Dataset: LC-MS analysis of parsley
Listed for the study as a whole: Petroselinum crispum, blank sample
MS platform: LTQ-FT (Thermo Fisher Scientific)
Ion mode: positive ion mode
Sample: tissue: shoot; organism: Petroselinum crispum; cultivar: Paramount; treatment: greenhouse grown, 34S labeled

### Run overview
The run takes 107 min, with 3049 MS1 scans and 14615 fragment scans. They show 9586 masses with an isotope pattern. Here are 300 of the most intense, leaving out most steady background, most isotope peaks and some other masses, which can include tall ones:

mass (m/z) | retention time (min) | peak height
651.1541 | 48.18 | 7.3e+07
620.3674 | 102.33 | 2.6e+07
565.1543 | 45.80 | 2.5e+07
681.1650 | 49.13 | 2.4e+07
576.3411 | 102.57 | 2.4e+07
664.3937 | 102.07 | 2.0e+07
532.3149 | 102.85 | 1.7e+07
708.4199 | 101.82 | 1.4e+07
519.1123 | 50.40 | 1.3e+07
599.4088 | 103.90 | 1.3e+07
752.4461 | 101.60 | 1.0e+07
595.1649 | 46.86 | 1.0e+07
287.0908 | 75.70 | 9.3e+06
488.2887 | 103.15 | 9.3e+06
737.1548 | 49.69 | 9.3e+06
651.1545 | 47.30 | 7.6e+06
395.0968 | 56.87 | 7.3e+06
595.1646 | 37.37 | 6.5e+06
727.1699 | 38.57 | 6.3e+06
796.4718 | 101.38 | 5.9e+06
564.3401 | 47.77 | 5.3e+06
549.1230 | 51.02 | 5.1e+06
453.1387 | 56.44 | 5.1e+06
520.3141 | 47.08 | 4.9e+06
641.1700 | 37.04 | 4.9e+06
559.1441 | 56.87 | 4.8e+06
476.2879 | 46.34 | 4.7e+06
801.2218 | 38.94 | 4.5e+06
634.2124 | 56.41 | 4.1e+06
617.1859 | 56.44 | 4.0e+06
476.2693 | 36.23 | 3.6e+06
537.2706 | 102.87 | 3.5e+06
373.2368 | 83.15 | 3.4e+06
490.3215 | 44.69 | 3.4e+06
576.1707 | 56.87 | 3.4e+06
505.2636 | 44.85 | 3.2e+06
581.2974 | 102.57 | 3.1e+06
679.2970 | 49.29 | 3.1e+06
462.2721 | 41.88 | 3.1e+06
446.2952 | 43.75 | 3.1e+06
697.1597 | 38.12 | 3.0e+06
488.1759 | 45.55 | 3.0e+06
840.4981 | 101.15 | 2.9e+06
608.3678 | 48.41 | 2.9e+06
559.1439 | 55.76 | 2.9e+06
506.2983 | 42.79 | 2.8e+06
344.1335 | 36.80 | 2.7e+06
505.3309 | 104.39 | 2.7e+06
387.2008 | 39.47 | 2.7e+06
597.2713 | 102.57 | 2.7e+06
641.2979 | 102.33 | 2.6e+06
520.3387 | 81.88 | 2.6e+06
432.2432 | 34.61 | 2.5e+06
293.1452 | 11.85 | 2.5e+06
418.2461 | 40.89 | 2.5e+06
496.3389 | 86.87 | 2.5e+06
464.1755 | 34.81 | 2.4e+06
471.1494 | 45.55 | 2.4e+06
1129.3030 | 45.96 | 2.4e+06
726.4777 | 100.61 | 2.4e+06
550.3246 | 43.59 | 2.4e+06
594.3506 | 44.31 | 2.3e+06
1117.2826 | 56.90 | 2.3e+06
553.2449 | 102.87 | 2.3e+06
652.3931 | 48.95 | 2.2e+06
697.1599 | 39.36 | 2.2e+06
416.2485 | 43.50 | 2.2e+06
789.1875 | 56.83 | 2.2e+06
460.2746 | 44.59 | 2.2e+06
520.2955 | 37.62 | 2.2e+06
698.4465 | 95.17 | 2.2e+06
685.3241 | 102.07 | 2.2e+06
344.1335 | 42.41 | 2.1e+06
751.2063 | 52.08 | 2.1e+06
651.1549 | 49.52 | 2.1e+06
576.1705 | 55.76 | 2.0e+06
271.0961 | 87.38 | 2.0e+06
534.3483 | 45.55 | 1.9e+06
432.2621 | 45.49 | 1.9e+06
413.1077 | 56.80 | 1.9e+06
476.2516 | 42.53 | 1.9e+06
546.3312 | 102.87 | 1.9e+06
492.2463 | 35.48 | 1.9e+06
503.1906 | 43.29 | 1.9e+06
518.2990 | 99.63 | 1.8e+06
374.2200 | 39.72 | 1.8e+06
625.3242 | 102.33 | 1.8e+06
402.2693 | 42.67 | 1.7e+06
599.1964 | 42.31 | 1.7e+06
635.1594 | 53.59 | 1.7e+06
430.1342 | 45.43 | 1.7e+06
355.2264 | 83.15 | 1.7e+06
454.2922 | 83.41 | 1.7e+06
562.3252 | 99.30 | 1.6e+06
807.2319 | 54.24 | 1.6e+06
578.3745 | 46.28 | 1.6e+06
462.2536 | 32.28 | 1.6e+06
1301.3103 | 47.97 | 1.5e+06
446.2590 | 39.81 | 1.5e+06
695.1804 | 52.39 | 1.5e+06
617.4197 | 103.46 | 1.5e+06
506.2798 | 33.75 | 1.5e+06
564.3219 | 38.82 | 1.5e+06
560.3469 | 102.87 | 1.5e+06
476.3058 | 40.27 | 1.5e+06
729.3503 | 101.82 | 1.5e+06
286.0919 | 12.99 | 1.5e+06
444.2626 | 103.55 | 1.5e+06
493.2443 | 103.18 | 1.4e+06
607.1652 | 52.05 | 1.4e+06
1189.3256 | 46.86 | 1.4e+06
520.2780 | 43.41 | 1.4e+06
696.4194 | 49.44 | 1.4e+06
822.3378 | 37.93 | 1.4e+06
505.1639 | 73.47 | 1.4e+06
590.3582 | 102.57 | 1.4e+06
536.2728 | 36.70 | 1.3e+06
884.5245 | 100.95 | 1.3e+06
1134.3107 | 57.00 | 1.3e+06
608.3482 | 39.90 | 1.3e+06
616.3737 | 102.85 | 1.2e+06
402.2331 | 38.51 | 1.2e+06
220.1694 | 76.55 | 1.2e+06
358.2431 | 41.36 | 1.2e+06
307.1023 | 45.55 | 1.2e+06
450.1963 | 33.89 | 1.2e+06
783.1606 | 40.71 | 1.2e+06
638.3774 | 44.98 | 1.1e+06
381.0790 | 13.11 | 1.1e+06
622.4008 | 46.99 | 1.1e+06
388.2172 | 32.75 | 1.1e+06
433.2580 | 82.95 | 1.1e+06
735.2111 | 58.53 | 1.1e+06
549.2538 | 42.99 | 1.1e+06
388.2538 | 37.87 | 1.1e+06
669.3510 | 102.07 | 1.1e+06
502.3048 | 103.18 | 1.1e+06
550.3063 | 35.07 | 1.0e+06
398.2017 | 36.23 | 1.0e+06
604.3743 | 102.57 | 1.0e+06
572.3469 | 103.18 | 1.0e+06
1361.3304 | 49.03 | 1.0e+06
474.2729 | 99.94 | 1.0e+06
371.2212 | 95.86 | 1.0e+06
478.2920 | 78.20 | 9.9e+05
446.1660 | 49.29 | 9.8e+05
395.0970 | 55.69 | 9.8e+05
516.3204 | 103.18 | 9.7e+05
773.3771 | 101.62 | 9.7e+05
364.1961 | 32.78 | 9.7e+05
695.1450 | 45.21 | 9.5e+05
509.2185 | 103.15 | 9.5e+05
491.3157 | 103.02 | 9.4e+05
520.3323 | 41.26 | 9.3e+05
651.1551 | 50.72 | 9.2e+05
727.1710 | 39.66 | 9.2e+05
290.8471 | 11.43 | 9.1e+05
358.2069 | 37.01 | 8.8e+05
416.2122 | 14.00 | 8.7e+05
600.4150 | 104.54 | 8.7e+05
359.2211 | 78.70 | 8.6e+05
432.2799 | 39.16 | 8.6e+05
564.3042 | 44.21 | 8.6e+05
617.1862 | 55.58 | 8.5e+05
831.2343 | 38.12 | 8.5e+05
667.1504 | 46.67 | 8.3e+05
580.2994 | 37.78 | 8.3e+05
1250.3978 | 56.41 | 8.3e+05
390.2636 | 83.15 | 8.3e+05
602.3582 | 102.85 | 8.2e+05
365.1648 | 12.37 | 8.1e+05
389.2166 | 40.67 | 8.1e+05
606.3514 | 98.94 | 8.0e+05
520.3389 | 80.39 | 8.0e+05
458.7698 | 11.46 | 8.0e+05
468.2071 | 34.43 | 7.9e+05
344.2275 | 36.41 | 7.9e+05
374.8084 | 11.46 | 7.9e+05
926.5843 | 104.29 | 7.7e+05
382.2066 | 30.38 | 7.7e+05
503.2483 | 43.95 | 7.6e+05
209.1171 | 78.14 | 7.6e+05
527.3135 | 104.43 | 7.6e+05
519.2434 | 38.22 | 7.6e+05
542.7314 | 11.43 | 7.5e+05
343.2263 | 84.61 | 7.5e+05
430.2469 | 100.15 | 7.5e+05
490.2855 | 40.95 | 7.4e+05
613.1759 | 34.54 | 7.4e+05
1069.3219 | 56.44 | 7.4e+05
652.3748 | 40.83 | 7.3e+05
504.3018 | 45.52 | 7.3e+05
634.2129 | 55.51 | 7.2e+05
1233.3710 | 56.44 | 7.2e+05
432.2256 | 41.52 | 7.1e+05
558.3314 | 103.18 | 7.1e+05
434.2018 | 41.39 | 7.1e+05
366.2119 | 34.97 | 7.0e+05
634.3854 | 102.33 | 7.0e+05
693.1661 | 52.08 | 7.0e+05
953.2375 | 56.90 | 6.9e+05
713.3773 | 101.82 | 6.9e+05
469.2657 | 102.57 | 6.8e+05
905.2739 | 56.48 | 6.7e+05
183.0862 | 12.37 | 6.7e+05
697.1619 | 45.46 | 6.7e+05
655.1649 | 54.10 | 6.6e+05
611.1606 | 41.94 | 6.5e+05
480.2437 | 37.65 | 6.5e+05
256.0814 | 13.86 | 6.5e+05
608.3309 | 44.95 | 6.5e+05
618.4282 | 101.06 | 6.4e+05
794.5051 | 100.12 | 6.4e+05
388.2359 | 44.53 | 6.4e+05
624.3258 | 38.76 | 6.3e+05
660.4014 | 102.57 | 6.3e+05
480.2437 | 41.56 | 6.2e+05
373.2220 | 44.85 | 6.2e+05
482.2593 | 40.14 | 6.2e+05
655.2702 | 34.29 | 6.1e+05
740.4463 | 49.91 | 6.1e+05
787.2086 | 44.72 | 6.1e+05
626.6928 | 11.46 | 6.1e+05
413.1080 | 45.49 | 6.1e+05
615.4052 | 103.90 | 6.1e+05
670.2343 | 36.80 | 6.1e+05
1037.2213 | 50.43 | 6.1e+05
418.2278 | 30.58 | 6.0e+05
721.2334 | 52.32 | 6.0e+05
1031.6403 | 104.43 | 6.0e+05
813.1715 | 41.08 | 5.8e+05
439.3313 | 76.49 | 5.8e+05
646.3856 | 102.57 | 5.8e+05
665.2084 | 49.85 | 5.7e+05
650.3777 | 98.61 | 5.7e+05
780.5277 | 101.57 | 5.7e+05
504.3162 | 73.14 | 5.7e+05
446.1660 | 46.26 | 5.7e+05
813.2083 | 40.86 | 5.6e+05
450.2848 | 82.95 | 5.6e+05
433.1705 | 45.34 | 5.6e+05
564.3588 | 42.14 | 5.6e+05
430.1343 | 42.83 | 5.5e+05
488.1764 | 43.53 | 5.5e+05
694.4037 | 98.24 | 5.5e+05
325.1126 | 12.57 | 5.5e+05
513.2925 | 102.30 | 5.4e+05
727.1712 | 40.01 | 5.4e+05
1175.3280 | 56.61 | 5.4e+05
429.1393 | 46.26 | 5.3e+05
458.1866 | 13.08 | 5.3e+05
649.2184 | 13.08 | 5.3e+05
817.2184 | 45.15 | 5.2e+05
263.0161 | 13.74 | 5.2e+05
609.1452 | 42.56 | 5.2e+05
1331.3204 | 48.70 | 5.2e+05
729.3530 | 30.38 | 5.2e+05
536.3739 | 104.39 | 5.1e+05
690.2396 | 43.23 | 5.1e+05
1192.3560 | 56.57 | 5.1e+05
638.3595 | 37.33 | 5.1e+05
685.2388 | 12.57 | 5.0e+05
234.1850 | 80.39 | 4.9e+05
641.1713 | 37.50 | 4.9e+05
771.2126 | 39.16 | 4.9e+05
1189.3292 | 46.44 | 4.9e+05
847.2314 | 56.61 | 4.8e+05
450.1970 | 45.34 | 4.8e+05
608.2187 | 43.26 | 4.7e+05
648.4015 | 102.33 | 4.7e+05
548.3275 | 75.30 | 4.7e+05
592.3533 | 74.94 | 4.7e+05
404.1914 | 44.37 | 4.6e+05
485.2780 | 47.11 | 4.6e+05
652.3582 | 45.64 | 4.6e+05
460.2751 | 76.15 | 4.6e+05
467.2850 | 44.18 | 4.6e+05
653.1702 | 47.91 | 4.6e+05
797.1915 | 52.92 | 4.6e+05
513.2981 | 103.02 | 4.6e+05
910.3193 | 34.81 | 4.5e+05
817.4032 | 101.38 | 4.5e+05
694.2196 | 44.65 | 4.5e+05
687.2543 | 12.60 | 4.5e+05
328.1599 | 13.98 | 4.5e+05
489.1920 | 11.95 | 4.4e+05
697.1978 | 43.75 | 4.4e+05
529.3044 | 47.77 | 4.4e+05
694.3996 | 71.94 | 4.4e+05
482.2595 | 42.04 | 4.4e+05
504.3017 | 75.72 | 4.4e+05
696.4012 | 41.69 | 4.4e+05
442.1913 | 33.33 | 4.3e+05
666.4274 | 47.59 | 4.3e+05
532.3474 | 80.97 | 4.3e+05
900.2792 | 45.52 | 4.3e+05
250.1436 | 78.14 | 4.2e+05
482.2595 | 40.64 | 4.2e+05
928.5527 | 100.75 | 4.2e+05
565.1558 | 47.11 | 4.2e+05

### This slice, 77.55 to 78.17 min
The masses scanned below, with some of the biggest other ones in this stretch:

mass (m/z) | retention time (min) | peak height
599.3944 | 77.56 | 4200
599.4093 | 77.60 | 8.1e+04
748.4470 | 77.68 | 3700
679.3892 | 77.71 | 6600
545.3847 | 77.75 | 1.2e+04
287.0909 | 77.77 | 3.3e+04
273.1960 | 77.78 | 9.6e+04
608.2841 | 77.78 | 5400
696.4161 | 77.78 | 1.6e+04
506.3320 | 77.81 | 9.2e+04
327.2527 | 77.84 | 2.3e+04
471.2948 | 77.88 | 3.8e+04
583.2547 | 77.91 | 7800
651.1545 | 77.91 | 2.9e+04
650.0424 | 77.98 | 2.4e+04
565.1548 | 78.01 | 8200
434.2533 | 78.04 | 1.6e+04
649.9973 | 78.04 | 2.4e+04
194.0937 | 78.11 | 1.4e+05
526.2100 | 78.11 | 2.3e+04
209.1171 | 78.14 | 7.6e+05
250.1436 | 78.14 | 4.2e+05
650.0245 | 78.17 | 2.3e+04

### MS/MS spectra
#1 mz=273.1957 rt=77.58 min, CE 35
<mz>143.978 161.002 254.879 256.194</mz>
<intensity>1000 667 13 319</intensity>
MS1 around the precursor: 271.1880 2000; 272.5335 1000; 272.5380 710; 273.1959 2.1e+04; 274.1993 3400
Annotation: Composition C17H25N2O+; not identified further. This scan alone may not settle the call. Some main peaks are unassigned, so the spectrum may be mixed.

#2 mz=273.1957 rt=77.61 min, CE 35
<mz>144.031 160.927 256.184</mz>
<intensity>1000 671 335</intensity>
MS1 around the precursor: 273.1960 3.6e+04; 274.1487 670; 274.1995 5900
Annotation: Composition C17H25N2O+; not identified further. This scan alone may not settle the call. Some main peaks are unassigned, so the spectrum may be mixed.

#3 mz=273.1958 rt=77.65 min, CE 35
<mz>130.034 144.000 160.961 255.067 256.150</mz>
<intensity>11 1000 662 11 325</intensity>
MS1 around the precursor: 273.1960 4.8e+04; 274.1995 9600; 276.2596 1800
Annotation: Composition C17H25N2O+; not identified further. This scan alone may not settle the call. Some main peaks are unassigned, so the spectrum may be mixed.

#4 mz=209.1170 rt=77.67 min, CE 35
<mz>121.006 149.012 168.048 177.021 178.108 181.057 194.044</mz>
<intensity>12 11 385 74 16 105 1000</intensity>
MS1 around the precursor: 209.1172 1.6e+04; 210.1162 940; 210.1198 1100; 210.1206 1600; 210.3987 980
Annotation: Composition C12H17O3+; not identified further. This scan alone may not settle the call. Some main peaks are unassigned, so the spectrum may be mixed.

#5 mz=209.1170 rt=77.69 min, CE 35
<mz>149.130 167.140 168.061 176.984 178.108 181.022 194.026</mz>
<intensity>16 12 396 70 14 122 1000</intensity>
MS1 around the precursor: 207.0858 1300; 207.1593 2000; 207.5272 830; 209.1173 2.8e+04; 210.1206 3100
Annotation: Composition C12H17O3+; not identified further. This scan alone may not settle the call. Some main peaks are unassigned, so the spectrum may be mixed.

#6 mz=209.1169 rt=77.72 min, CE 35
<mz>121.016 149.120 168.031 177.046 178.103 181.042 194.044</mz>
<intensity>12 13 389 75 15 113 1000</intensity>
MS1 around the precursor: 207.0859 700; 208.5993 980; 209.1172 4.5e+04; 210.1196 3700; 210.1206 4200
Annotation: Composition C12H17O3+; not identified further. This scan alone may not settle the call. Some main peaks are unassigned, so the spectrum may be mixed.

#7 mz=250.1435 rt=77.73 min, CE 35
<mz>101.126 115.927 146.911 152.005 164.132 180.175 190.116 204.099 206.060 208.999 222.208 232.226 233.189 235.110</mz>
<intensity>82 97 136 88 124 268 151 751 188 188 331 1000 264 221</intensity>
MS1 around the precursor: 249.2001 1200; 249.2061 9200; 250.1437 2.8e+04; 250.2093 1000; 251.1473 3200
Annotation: Best ion formula, uncertain: C14H20NO3+. Another ion of the same compound would help confirm this. Some main peaks are unassigned, so the spectrum may be mixed.

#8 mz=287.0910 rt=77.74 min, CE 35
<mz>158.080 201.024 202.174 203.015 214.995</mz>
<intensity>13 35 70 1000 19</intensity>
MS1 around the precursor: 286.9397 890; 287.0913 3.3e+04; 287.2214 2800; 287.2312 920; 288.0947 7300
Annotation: Composition C16H15O5+; not identified further. This scan alone may not settle the call.

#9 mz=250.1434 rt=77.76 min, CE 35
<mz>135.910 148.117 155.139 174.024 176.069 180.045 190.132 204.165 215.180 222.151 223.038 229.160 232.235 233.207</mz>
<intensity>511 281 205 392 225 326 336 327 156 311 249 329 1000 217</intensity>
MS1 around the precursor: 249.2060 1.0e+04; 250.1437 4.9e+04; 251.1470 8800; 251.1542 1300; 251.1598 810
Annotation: Best ion formula, uncertain: C14H20NO3+. Another ion of the same compound would help confirm this. Some main peaks are unassigned, so the spectrum may be mixed.

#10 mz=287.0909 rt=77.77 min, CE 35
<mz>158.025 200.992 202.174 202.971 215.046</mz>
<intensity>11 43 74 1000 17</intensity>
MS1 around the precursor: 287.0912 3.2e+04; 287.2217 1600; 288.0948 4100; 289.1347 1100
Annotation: Composition C16H15O5+; not identified further. This scan alone may not settle the call. Some main peaks are unassigned, so the spectrum may be mixed.

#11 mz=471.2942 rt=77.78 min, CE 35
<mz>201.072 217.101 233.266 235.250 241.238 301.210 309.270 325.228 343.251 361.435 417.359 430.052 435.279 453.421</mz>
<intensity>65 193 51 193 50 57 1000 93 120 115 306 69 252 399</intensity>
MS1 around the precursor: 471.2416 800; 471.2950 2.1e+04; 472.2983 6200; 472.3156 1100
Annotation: Composition C25H43O8+; not identified further. This scan alone may not settle the call. Some main peaks are unassigned, so the spectrum may be mixed.

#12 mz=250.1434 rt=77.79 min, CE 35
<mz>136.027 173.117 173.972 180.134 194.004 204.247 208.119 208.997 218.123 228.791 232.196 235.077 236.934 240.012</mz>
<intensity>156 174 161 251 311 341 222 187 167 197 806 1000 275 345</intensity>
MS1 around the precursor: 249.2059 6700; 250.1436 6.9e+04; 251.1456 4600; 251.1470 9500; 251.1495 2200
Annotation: Best ion formula, uncertain: C14H20NO3+. Another ion of the same compound would help confirm this. Some main peaks are unassigned, so the spectrum may be mixed.

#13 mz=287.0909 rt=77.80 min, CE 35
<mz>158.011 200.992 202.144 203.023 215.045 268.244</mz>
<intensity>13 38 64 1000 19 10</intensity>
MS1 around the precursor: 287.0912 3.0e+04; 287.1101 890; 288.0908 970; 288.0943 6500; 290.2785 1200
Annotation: Composition C16H15O5+; not identified further. This scan alone may not settle the call. Some main peaks are unassigned, so the spectrum may be mixed.

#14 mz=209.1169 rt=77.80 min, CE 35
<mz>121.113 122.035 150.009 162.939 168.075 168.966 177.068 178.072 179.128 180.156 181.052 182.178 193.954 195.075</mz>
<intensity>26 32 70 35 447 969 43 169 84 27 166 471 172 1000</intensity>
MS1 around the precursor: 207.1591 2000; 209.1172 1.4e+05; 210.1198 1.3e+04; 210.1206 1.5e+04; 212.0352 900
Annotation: Composition C12H17O3+; not identified further. This scan alone may not settle the call. Some main peaks are unassigned, so the spectrum may be mixed.

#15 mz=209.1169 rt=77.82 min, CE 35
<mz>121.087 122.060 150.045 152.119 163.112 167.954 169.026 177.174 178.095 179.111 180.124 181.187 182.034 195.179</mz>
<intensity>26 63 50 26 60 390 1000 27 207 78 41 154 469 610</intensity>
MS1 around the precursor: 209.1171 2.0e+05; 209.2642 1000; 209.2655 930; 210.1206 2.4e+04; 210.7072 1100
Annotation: Best ion formula, uncertain: C12H17O3+. Some main peaks are unassigned, so the spectrum may be mixed.

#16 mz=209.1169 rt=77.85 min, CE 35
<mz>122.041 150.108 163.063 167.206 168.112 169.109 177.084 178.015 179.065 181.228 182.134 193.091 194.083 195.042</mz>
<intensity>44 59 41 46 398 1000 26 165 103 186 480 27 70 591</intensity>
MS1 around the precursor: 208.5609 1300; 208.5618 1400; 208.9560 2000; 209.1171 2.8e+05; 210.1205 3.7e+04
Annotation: Composition C12H17O3+; not identified further. This scan alone may not settle the call. Some main peaks are unassigned, so the spectrum may be mixed.

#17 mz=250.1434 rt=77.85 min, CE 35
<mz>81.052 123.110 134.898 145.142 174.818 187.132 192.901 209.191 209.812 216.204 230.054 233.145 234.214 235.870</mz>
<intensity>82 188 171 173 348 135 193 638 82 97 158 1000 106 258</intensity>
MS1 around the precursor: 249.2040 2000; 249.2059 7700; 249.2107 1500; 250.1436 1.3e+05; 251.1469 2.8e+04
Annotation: Best ion formula, uncertain: C14H20NO3+. Another ion of the same compound would help confirm this. Some main peaks are unassigned, so the spectrum may be mixed.

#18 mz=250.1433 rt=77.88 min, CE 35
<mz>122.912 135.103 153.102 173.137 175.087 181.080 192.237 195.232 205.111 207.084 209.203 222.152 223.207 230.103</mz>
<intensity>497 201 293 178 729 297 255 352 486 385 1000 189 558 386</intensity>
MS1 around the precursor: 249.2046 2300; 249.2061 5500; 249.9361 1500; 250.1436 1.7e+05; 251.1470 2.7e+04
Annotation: Best ion formula, uncertain: C14H20NO3+. Another ion of the same compound would help confirm this. Some main peaks are unassigned, so the spectrum may be mixed.

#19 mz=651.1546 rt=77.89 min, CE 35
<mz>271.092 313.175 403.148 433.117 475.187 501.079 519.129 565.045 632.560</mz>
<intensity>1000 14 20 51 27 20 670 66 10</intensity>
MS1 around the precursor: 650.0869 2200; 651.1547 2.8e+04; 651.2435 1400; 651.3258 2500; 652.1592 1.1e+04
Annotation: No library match. Tentative formulas, best first: C40H25F2N2O3S+ 0.27.

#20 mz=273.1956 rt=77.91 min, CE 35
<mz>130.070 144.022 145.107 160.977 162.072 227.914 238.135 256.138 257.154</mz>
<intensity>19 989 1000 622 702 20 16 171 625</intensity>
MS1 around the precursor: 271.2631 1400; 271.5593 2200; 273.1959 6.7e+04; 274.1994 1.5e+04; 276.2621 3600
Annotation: Composition C17H25N2O+; not identified further. This scan alone may not settle the call. Some main peaks are unassigned, so the spectrum may be mixed.

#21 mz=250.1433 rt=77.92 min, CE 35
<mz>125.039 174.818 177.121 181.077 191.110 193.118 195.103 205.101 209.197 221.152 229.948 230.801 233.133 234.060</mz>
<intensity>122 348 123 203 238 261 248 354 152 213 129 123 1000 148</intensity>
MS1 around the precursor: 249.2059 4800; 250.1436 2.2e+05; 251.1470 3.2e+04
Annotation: Best ion formula, uncertain: C14H20NO3+. Another ion of the same compound would help confirm this. Some main peaks are unassigned, so the spectrum may be mixed.

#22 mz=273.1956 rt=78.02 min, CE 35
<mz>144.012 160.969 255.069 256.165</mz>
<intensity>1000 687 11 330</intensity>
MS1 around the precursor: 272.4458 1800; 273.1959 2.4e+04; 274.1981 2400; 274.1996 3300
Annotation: Composition C17H25N2O+; not identified further. This scan alone may not settle the call. Some main peaks are unassigned, so the spectrum may be mixed.

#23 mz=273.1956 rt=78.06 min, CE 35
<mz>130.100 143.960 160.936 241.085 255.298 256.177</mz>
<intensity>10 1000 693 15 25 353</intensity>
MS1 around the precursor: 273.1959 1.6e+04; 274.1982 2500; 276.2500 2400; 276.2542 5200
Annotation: Composition C17H25N2O+; not identified further. This scan alone may not settle the call. Some main peaks are unassigned, so the spectrum may be mixed.

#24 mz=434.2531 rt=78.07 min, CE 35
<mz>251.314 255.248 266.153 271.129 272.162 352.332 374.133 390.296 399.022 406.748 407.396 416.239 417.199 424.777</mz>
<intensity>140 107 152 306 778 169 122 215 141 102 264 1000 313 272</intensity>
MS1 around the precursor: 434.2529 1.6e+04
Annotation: Best ion formula, uncertain: C24H36NO6+. Another ion of the same compound would help confirm this. Some main peaks are unassigned, so the spectrum may be mixed.

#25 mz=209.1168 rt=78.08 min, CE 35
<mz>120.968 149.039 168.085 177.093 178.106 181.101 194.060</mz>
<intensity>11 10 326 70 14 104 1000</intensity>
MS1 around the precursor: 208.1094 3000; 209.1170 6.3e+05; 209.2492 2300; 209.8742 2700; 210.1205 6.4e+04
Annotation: Composition C12H17O3+; not identified further. This scan alone may not settle the call. Some main peaks are unassigned, so the spectrum may be mixed.

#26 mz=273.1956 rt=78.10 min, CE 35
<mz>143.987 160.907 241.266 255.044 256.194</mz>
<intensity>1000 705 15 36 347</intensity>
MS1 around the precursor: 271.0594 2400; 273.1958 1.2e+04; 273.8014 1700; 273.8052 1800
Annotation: Composition C17H25N2O+; not identified further. This scan alone may not settle the call. Some main peaks are unassigned, so the spectrum may be mixed.

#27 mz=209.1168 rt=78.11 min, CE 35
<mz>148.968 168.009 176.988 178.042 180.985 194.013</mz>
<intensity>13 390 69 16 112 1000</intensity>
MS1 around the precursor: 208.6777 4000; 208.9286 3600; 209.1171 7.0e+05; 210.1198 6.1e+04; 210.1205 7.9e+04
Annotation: Composition C12H17O3+; not identified further. This scan alone may not settle the call. Some main peaks are unassigned, so the spectrum may be mixed.

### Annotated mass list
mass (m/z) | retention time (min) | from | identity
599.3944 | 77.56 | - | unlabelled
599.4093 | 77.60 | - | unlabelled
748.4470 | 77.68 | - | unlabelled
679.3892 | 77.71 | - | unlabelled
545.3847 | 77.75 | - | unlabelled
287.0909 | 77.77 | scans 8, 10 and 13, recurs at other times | probably C16H15O5+ (perhaps background, or a peak's tail)
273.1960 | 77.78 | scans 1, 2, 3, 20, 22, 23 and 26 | probably C17H25N2O+ (the spectrum may be mixed)
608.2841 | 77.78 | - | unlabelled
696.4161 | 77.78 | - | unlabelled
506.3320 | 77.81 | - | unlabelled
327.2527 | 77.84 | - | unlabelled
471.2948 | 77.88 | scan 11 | probably C25H43O8+ (the spectrum may be mixed)
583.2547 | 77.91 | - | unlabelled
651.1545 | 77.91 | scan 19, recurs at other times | unlabelled (perhaps background, or a peak's tail)
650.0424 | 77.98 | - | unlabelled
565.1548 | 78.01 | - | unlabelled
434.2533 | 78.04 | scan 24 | tentatively C24H36NO6+ (the spectrum may be mixed)
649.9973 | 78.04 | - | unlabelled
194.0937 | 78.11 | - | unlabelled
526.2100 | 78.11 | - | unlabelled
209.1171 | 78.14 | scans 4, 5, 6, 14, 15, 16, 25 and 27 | probably C12H17O3+ (the spectrum may be mixed)
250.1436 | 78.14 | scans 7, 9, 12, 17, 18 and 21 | tentatively C14H20NO3+ (the spectrum may be mixed)
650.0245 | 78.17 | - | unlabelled